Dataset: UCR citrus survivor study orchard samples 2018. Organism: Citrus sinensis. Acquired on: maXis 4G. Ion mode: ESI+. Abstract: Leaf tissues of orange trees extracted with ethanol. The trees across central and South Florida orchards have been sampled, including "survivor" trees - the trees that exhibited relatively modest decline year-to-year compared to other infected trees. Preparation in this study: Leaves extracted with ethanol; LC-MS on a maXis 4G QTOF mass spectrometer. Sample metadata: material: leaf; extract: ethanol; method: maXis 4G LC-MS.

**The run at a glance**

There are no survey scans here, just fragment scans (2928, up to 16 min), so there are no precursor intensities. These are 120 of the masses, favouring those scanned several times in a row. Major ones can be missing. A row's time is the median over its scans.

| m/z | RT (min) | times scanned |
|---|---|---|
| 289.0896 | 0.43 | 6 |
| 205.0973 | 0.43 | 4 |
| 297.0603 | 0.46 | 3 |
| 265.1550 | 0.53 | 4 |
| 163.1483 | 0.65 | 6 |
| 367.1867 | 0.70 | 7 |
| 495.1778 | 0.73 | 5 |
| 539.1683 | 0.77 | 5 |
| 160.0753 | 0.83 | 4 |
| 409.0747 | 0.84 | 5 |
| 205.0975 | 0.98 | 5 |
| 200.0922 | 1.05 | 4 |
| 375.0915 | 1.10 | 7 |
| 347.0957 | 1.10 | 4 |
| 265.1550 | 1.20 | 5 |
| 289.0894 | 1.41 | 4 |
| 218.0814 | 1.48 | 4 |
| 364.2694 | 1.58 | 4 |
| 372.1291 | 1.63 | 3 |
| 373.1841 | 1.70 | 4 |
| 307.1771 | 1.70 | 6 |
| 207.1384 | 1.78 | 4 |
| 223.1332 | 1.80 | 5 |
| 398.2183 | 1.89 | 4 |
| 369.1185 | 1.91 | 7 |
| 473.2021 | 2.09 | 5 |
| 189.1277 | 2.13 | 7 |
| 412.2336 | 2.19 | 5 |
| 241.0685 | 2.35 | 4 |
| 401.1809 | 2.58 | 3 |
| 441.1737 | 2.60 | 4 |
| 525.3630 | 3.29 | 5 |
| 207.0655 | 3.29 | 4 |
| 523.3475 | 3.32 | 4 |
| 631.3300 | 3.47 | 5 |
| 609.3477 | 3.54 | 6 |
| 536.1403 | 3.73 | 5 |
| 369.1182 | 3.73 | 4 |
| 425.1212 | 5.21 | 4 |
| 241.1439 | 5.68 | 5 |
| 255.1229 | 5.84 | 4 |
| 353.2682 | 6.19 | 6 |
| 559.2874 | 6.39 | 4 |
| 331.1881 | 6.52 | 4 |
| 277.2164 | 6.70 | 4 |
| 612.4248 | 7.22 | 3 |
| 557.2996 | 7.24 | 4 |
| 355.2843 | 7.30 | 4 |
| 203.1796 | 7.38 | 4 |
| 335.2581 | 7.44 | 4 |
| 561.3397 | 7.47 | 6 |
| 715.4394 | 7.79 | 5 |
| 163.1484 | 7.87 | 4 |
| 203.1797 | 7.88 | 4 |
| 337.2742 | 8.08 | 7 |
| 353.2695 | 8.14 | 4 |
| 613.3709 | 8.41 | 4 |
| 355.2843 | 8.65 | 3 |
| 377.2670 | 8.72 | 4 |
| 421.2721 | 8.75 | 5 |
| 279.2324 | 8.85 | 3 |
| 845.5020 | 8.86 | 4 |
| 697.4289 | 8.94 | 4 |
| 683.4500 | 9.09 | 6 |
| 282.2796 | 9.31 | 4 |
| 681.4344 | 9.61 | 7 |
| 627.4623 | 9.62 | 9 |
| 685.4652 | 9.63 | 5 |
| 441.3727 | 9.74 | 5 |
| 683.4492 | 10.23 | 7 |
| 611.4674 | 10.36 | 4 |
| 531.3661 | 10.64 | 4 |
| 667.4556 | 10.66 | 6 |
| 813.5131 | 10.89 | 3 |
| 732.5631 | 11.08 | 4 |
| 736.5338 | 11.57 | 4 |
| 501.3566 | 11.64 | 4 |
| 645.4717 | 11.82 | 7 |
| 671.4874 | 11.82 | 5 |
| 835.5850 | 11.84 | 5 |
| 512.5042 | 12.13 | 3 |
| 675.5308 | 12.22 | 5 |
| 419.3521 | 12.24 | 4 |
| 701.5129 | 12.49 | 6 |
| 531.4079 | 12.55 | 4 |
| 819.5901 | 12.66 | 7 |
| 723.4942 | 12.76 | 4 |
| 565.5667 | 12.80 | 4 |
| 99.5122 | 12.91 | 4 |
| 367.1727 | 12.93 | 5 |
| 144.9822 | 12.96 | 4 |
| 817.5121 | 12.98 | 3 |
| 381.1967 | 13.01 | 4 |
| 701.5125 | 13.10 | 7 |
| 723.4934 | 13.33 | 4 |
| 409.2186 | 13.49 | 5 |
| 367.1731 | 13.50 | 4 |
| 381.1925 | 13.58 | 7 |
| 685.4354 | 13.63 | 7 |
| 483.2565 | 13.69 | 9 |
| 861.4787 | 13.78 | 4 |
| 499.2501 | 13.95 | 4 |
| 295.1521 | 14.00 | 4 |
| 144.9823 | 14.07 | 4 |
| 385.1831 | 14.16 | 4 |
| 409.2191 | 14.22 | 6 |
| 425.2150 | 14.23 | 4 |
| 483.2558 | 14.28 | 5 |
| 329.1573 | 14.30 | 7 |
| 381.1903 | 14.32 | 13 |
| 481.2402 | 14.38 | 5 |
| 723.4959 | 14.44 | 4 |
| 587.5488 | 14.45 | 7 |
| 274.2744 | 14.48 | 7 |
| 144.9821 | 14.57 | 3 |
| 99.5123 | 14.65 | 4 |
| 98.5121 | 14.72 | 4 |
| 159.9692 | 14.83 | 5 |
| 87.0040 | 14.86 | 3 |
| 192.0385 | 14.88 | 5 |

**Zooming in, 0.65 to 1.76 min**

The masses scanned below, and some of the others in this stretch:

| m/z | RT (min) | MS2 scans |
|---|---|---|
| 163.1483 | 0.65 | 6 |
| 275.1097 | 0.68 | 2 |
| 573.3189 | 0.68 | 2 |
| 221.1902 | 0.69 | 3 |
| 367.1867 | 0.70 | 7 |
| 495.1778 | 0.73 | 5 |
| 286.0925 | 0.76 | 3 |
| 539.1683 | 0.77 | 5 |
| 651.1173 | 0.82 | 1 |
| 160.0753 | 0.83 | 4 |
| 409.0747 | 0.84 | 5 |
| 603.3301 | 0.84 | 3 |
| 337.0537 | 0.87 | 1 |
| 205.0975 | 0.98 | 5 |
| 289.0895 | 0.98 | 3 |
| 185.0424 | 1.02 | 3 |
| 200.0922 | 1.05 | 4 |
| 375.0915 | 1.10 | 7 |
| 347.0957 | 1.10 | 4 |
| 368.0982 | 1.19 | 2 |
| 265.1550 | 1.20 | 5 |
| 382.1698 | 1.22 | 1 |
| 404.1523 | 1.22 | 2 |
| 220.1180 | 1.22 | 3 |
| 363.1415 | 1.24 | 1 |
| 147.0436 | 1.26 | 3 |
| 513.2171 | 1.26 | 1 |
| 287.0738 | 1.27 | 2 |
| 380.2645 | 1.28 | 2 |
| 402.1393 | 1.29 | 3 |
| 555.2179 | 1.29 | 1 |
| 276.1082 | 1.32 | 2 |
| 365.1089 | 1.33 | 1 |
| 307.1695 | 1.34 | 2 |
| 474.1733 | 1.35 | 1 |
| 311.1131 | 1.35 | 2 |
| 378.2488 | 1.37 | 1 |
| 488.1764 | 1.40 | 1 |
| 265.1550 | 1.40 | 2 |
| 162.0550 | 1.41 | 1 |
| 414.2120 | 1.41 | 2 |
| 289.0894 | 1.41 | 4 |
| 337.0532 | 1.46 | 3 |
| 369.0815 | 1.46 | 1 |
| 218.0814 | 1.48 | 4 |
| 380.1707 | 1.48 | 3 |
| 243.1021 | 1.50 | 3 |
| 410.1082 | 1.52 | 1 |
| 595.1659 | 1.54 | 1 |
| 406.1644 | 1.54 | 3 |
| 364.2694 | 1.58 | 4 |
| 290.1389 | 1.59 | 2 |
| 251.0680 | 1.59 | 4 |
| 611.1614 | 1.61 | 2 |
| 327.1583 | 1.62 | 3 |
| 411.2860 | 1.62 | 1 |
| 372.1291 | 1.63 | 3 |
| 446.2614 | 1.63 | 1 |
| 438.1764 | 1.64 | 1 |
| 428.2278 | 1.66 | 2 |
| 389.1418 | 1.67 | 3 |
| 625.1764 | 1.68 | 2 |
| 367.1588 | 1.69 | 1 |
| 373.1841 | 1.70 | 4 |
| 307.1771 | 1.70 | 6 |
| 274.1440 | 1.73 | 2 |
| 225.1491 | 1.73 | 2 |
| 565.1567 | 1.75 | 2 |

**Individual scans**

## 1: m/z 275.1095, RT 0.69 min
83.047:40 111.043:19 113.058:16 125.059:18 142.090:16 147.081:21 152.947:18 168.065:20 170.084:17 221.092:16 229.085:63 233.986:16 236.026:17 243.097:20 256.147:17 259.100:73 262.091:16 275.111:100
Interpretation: No formula scored well. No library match.

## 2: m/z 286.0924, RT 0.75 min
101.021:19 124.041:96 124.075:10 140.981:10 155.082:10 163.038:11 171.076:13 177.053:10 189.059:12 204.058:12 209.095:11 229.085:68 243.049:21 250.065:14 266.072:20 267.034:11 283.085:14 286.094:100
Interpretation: Best ion formula, uncertain: C12H16NO7+. A better scan would help confirm this.

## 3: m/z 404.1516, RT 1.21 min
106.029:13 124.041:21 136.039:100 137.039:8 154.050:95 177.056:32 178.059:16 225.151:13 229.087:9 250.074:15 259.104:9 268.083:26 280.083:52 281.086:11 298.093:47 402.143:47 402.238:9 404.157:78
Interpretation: Low-mass fragments fit 154.050 C7H8NO3+. No formula scored well. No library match.

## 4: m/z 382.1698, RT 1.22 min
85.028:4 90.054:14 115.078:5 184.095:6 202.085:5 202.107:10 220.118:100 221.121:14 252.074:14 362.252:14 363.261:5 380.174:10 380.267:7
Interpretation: [M+H]+ of C15H27NO10; a weak lead is CC(C)(COC1OC(CO)C(O)C(O)C1O)C(O)C(=O)NCCC(=O)O or something close to it. Confidence 0.52. Class: Fatty Acyls. A better scan would help confirm this.
Structure candidates for C15H27NO10 [M+H]+, most likely first: CC(C)(COC1OC(CO)C(O)C(O)C1O)C(O)C(=O)NCCC(=O)O (0.21) | not listed (0.79)
Peaks: 85.028: C4H5O2+ | 90.054: C3H8NO2+ | 202.107: C9H16NO4+ (C6H12O6 lost) | 220.118: C9H18NO5+ (C6H10O5 lost)

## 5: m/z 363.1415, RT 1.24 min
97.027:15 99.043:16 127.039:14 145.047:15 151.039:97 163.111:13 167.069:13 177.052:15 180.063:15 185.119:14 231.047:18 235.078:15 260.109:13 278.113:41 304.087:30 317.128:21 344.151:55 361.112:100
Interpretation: Low-mass fragments fit 127.039 C6H7O3+. No formula scored well. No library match.

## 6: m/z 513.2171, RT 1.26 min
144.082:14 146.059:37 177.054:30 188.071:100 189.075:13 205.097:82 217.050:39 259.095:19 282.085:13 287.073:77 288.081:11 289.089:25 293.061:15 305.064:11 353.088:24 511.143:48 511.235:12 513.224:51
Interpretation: No formula scored well. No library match.

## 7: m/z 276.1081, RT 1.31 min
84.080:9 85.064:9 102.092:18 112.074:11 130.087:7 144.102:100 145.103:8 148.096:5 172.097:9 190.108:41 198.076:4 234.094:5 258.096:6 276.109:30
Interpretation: The ion is C11H18NO7+. Confidence 1.00.
Peaks: 85.064: C5H9O+ (C6H9NO6 lost) | 102.092: C5H12NO+ (C6H6O6 lost) | 130.087: C6H12NO2+ (C5H6O5 lost) | 144.102: C7H14NO2+ (C4H4O5 lost) | 172.097: C8H14NO3+ (C3H4O4 lost) | 190.108: C8H16NO4+ (C3H2O3 lost) | 198.076: C9H12NO4+ (C2H6O3 lost) | 258.096: C11H16NO6+ (H2O lost) | 276.109: C11H18NO7+ (precursor)

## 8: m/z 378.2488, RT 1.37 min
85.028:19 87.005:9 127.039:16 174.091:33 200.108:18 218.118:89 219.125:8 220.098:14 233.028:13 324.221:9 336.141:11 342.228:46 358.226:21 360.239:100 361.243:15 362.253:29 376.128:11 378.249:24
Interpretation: [M+H]+ of C18H35NO7; a weak lead is O=C(CCCO)CCCCC(O)CCCC(O)C1NC(CO)C(O)C1O or something close to it.

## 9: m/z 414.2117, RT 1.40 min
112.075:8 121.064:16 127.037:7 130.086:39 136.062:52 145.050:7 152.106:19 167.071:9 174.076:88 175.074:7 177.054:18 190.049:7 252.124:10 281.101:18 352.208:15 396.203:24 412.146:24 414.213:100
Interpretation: Low-mass fragments fit 167.071 C9H11O3+, 136.062 C5H6N5+. Candidate ion formulas, none certain: C19H29N5NaO4+, score 0.09. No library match.

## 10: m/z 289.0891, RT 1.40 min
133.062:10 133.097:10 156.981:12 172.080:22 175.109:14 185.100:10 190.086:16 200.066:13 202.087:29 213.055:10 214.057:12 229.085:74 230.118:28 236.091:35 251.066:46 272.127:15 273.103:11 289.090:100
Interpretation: Losses from the precursor: C2H5NO2 to 214.057. Low-mass fragments fit 133.097 C5H13N2O2+. No formula scored well. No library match.

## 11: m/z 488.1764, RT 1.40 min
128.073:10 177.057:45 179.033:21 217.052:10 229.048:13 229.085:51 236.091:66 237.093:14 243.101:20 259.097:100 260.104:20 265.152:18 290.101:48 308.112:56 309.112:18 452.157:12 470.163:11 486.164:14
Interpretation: Likely formula C21H29NO12 ([M+H]+, ion C21H30NO12+). Confidence 0.89.
Peaks: 177.057: C13H7N+• | 179.033: C9H7O4+ | 229.085: C14H13O3+ | 236.091: C12H14NO4+ | 243.101: C15H15O3+ | 259.097: C15H15O4+ | 260.104: C15H16O4+• | 308.112: C15H18NO6+ (C6H12O6 lost) | 309.112: C19H17O4+ | 452.157: C21H26NO10+ (2 H2O lost)

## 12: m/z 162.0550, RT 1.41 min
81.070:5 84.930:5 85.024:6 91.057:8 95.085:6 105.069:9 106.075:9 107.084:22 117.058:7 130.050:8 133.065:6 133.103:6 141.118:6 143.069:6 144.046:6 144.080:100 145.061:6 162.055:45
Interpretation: Best ion formula, uncertain: C9H8NO2+. Much of the strong signal is not assigned to this ion.

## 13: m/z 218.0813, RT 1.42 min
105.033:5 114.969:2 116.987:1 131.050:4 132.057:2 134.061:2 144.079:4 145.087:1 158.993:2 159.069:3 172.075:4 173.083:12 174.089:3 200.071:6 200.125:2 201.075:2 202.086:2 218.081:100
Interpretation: The ion is C12H12NO3+.

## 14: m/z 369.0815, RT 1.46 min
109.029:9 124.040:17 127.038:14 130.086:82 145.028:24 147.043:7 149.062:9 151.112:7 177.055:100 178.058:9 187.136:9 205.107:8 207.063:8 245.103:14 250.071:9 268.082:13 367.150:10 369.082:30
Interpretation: Best ion formula, uncertain: C16H17O10+. Confidence 0.51.
Peaks: 109.029: C6H5O2+ | 127.038: C6H7O3+ | 145.028: C9H5O2+ | 177.055: C10H9O3+ (C6H8O7 lost) | 369.082: C16H17O10+ (precursor)

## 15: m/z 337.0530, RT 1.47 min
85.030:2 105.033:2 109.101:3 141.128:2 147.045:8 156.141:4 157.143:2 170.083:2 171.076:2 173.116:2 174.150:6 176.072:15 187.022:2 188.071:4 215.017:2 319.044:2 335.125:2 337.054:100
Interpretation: Low-mass fragments fit 109.101 C8H13+. No formula scored well. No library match.

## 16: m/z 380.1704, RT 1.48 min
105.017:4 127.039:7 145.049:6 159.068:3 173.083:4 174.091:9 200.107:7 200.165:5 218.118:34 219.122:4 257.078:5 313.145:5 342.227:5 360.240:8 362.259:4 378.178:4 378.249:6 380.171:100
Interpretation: Likely formula C19H25NO7 ([M+H]+, ion C19H26NO7+). Confidence 0.76.
Peaks: 127.039: C6H7O3+ | 145.049: C6H9O4+ | 159.068: C10H9NO+• | 173.083: C11H11NO+• | 174.091: C11H12NO+ | 200.107: C13H14NO+ (C6H12O6 lost) | 200.165: C11H22NO2+ (C8H4O5 lost) | 218.118: C13H16NO2+ (C6H10O5 lost) | 380.171: C19H26NO7+ (precursor)

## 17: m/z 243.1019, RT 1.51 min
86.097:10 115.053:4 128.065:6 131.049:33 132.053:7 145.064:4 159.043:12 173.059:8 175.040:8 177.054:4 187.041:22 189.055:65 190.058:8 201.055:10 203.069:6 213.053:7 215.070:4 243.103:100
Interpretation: Losses from the precursor: C3H6 to 201.055. Low-mass fragments fit 86.097 C5H12N+. No formula scored well. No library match.

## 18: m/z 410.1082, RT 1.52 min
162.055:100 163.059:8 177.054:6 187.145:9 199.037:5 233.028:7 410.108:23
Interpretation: Likely formula C18H19NO10 ([M+H]+, ion C18H20NO10+). A better scan would help confirm this. Confidence 0.73.
Peaks: 162.055: C9H8NO2+ | 177.054: C10H9O3+ | 410.108: C18H20NO10+ (precursor)

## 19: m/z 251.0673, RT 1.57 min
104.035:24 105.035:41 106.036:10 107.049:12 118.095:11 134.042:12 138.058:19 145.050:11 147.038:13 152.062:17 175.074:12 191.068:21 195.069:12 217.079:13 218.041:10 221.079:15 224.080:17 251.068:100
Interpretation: Losses from the precursor: H2S to 217.079. Low-mass fragments fit 104.035 C3H6NO3+. No formula scored well. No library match.

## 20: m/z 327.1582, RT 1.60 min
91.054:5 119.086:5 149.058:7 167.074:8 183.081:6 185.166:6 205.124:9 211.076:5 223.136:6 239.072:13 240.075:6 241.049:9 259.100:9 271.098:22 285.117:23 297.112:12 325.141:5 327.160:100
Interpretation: The ion is C20H23O4+. A better scan would help confirm this.

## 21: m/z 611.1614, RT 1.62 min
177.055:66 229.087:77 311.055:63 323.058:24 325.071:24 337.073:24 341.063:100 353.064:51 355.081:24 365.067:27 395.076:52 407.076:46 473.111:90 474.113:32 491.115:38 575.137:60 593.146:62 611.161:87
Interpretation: The ion is C27H31O16+.

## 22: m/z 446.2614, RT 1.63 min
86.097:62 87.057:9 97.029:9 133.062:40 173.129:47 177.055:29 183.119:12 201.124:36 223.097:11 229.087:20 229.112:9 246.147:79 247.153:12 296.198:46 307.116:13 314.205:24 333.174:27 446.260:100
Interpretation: Likely formula C19H35N5O7 ([M+H]+, ion C19H36N5O7+). Confidence 0.95.
Peaks: 86.097: C5H12N+ | 97.029: C5H5O2+ | 133.062: C4H9N2O3+ | 173.129: C8H17N2O2+ | 177.055: C10H9O3+ | 201.124: C9H17N2O3+ | 229.087: C14H13O3+ | 446.260: C19H36N5O7+ (precursor)

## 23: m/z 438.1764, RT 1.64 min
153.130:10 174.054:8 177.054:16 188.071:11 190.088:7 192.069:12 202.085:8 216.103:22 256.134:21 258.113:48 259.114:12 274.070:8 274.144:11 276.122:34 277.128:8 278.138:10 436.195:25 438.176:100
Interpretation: Best ion formula, uncertain: C21H28NO9+.

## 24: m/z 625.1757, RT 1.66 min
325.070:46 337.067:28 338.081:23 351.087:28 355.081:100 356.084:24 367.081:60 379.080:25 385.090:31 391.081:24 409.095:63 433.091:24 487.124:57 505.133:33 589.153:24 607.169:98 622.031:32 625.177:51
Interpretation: Losses from the precursor: 2 H2O to 589.153. No formula scored well. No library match.

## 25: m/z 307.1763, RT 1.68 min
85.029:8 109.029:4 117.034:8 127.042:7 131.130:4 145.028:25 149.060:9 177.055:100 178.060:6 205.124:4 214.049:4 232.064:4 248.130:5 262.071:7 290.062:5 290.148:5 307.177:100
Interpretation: [M+H]+ of C15H22N4O3, probably Feruloyl agmatine, COc1cc(C=CC(=O)NCCCCNC(=N)N)ccc1O. Confidence 0.80. Class: Cinnamic acids and derivatives.
Structure candidates for C15H22N4O3 [M+H]+, most likely first: Feruloyl agmatine, COc1cc(C=CC(=O)NCCCCNC(=N)N)ccc1O (0.80) | not listed (0.20)
Peaks: 85.029: C4H5O2+ | 109.029: C6H5O2+ (C9H18N4O lost) | 117.034: C8H5O+ (C7H18N4O2 lost) | 131.130: C5H15N4+ from *NCCCCNC(=N)N | 145.028: C9H5O2+ (C6H18N4O lost) | 149.060: C9H9O2+ from *C=Cc1ccc(O)c(OC)c1 | 177.055: C10H9O3+ feruloyl acylium | 307.177: C15H23N4O3+ (precursor)

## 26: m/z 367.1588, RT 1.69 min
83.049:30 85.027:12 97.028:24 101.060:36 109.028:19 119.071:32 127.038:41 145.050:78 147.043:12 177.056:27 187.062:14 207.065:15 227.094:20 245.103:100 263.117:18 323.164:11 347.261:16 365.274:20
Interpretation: Best ion formula, uncertain: C15H27O10+. A better scan would help confirm this. Confidence 0.75.
Peaks: 83.049: C5H7O+ | 97.028: C5H5O2+ | 101.060: C5H9O2+ | 109.028: C6H5O2+ | 119.071: C5H11O3+ | 145.050: C6H9O4+ | 147.043: C9H7O2+ | 245.103: C11H17O6+ (C4H10O4 lost)

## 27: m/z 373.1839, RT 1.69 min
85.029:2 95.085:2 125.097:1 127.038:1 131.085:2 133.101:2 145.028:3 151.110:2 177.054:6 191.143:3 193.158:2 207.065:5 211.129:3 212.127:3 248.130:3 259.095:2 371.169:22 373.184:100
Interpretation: Low-mass fragments fit 133.101 C10H13+, 125.097 C8H13O+. No formula scored well. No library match.

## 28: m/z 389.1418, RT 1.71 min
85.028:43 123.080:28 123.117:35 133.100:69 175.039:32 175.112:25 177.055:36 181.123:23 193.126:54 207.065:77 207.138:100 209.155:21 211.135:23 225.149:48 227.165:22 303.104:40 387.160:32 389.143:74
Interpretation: Likely formula C15H26O10 ([M+Na]+, ion C15H26NaO10+). A better scan would help confirm this. Confidence 0.74.
Peaks: 85.028: C4H5O2+ | 123.080: C8H11O+ | 123.117: C9H15+ | 133.100: C10H13+ | 175.039: C10H7O3+ | 175.112: C12H15O+ | 177.055: C10H9O3+ | 181.123: C11H17O2+ | 207.065: C11H11O4+ | 207.138: C13H19O2+ | 225.149: C13H21O3+ (C2H5NaO7 lost) | 227.165: C13H23O3+ (C2H3NaO7 lost) | 303.104: C11H20NaO8+ (C4H6O2 lost) | 389.143: C15H26NaO10+ (precursor)

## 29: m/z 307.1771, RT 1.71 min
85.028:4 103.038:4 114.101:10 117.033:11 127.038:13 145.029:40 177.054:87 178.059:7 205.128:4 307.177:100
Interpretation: [M+H]+ of C15H22N4O3, probably Feruloyl agmatine, COc1cc(C=CC(=O)NCCCCNC(=N)N)ccc1O. Confidence 0.82. Class: Cinnamic acids and derivatives.
Structure candidates for C15H22N4O3 [M+H]+, most likely first: Feruloyl agmatine, COc1cc(C=CC(=O)NCCCCNC(=N)N)ccc1O (0.82) | not listed (0.18)
Peaks: 85.028: C4H5O2+ | 103.038: C4H7O3+ | 117.033: C8H5O+ (C7H18N4O2 lost) | 127.038: C6H7O3+ (C9H16N4 lost) | 145.029: C9H5O2+ (C6H18N4O lost) | 177.054: C10H9O3+ feruloyl acylium | 307.177: C15H23N4O3+ (precursor)

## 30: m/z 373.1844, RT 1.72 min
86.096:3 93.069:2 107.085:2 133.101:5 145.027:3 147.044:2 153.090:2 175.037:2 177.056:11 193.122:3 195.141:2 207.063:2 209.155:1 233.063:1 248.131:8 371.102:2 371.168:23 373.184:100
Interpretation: Low-mass fragments fit 133.101 C10H13+, 107.085 C8H11+, 86.096 C5H12N+. No formula scored well. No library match.

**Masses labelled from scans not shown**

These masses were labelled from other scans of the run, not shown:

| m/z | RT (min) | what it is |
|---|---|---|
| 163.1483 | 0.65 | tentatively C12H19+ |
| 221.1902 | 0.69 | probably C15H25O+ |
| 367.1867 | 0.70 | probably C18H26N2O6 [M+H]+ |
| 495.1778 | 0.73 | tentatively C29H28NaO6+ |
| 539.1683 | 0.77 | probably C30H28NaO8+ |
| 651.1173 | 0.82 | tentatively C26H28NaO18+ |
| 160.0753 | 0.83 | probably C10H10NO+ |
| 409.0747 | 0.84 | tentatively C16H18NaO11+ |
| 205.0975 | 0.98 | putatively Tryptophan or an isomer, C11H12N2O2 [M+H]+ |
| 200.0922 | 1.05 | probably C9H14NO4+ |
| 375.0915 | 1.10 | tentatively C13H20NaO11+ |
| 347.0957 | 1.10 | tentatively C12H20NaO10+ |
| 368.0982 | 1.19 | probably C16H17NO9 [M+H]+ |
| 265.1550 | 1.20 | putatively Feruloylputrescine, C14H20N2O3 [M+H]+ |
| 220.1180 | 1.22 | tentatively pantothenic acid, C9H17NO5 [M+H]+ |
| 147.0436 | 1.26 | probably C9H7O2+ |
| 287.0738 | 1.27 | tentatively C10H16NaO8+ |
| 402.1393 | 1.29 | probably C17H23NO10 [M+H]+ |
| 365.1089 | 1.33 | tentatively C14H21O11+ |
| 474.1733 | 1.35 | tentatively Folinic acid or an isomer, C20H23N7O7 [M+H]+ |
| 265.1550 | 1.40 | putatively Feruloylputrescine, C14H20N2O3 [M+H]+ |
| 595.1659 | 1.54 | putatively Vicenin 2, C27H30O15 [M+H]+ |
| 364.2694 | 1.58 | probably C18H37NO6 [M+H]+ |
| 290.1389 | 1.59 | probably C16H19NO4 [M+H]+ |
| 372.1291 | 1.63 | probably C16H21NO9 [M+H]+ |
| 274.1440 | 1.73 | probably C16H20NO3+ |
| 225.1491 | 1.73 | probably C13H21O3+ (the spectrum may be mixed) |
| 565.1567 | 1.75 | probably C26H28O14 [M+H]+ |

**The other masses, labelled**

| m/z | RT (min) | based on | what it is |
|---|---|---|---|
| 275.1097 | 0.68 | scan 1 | unlabelled |
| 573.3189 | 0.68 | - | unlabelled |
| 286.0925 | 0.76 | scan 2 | tentatively C12H16NO7+ |
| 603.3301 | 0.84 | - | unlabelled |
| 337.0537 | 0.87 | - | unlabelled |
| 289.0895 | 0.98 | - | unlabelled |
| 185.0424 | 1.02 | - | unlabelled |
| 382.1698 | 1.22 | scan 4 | tentatively CC(C)(COC1OC(CO)C(O)C(O)C1O)C(O)C(=O)NCCC(=O)O or an isomer, C15H27NO10 [M+H]+ |
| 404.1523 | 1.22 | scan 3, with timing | probably [M+Na]+ of the molecule that gives 382.1698 (C15H27NO10) |
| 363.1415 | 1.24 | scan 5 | unlabelled |
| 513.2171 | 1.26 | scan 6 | unlabelled |
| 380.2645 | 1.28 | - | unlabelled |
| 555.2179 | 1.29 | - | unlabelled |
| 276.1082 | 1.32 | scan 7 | C11H18NO7+ |
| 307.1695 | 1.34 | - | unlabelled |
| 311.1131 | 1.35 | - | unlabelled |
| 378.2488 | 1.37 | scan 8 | tentatively O=C(CCCO)CCCCC(O)CCCC(O)C1NC(CO)C(O)C1O or an isomer, C18H35NO7 [M+H]+ |
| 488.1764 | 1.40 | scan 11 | probably C21H29NO12 [M+H]+ |
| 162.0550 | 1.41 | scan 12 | tentatively C9H8NO2+ (the spectrum may be mixed) |
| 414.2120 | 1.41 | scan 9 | unlabelled |
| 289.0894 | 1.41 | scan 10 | unlabelled |
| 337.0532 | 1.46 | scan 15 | unlabelled |
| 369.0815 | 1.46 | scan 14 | tentatively C16H17O10+ |
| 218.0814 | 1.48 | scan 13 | probably C12H12NO3+ |
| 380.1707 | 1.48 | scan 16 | probably C19H25NO7 [M+H]+ |
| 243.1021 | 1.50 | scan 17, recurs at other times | unlabelled (perhaps background, or a peak's tail) |
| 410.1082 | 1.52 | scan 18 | probably C18H19NO10 [M+H]+ |
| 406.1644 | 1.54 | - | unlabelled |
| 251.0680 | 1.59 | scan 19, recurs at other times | unlabelled (perhaps background, or a peak's tail) |
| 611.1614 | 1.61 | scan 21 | probably C27H31O16+ |
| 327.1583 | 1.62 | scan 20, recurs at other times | probably C20H23O4+ (perhaps background, or a peak's tail) |
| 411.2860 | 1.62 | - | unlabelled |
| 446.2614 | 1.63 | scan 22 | probably C19H35N5O7 [M+H]+ |
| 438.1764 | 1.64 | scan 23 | tentatively C21H28NO9+ |
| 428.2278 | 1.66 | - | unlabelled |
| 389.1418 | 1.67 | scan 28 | probably C15H26O10 [M+Na]+ |
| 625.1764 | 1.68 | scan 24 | unlabelled |
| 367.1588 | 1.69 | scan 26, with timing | probably [M+H]+ of the molecule that gives 389.1418 (C15H26O10) |
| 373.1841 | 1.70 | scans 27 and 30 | unlabelled |
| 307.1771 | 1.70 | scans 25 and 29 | likely Feruloyl agmatine, C15H22N4O3 [M+H]+ |

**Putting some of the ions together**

- At 1.22 min, 2 masses probably come from one molecule, tentatively CC(C)(COC1OC(CO)C(O)C(O)C1O)C(O)C(=O)NCCC(=O)O or an isomer (C15H27NO10): 382.1698 [M+H]+ and 404.1523 [M+Na]+.
- At 1.67 min, 2 masses probably come from one molecule, C15H26O10: 389.1418 [M+Na]+ and 367.1588 [M+H]+.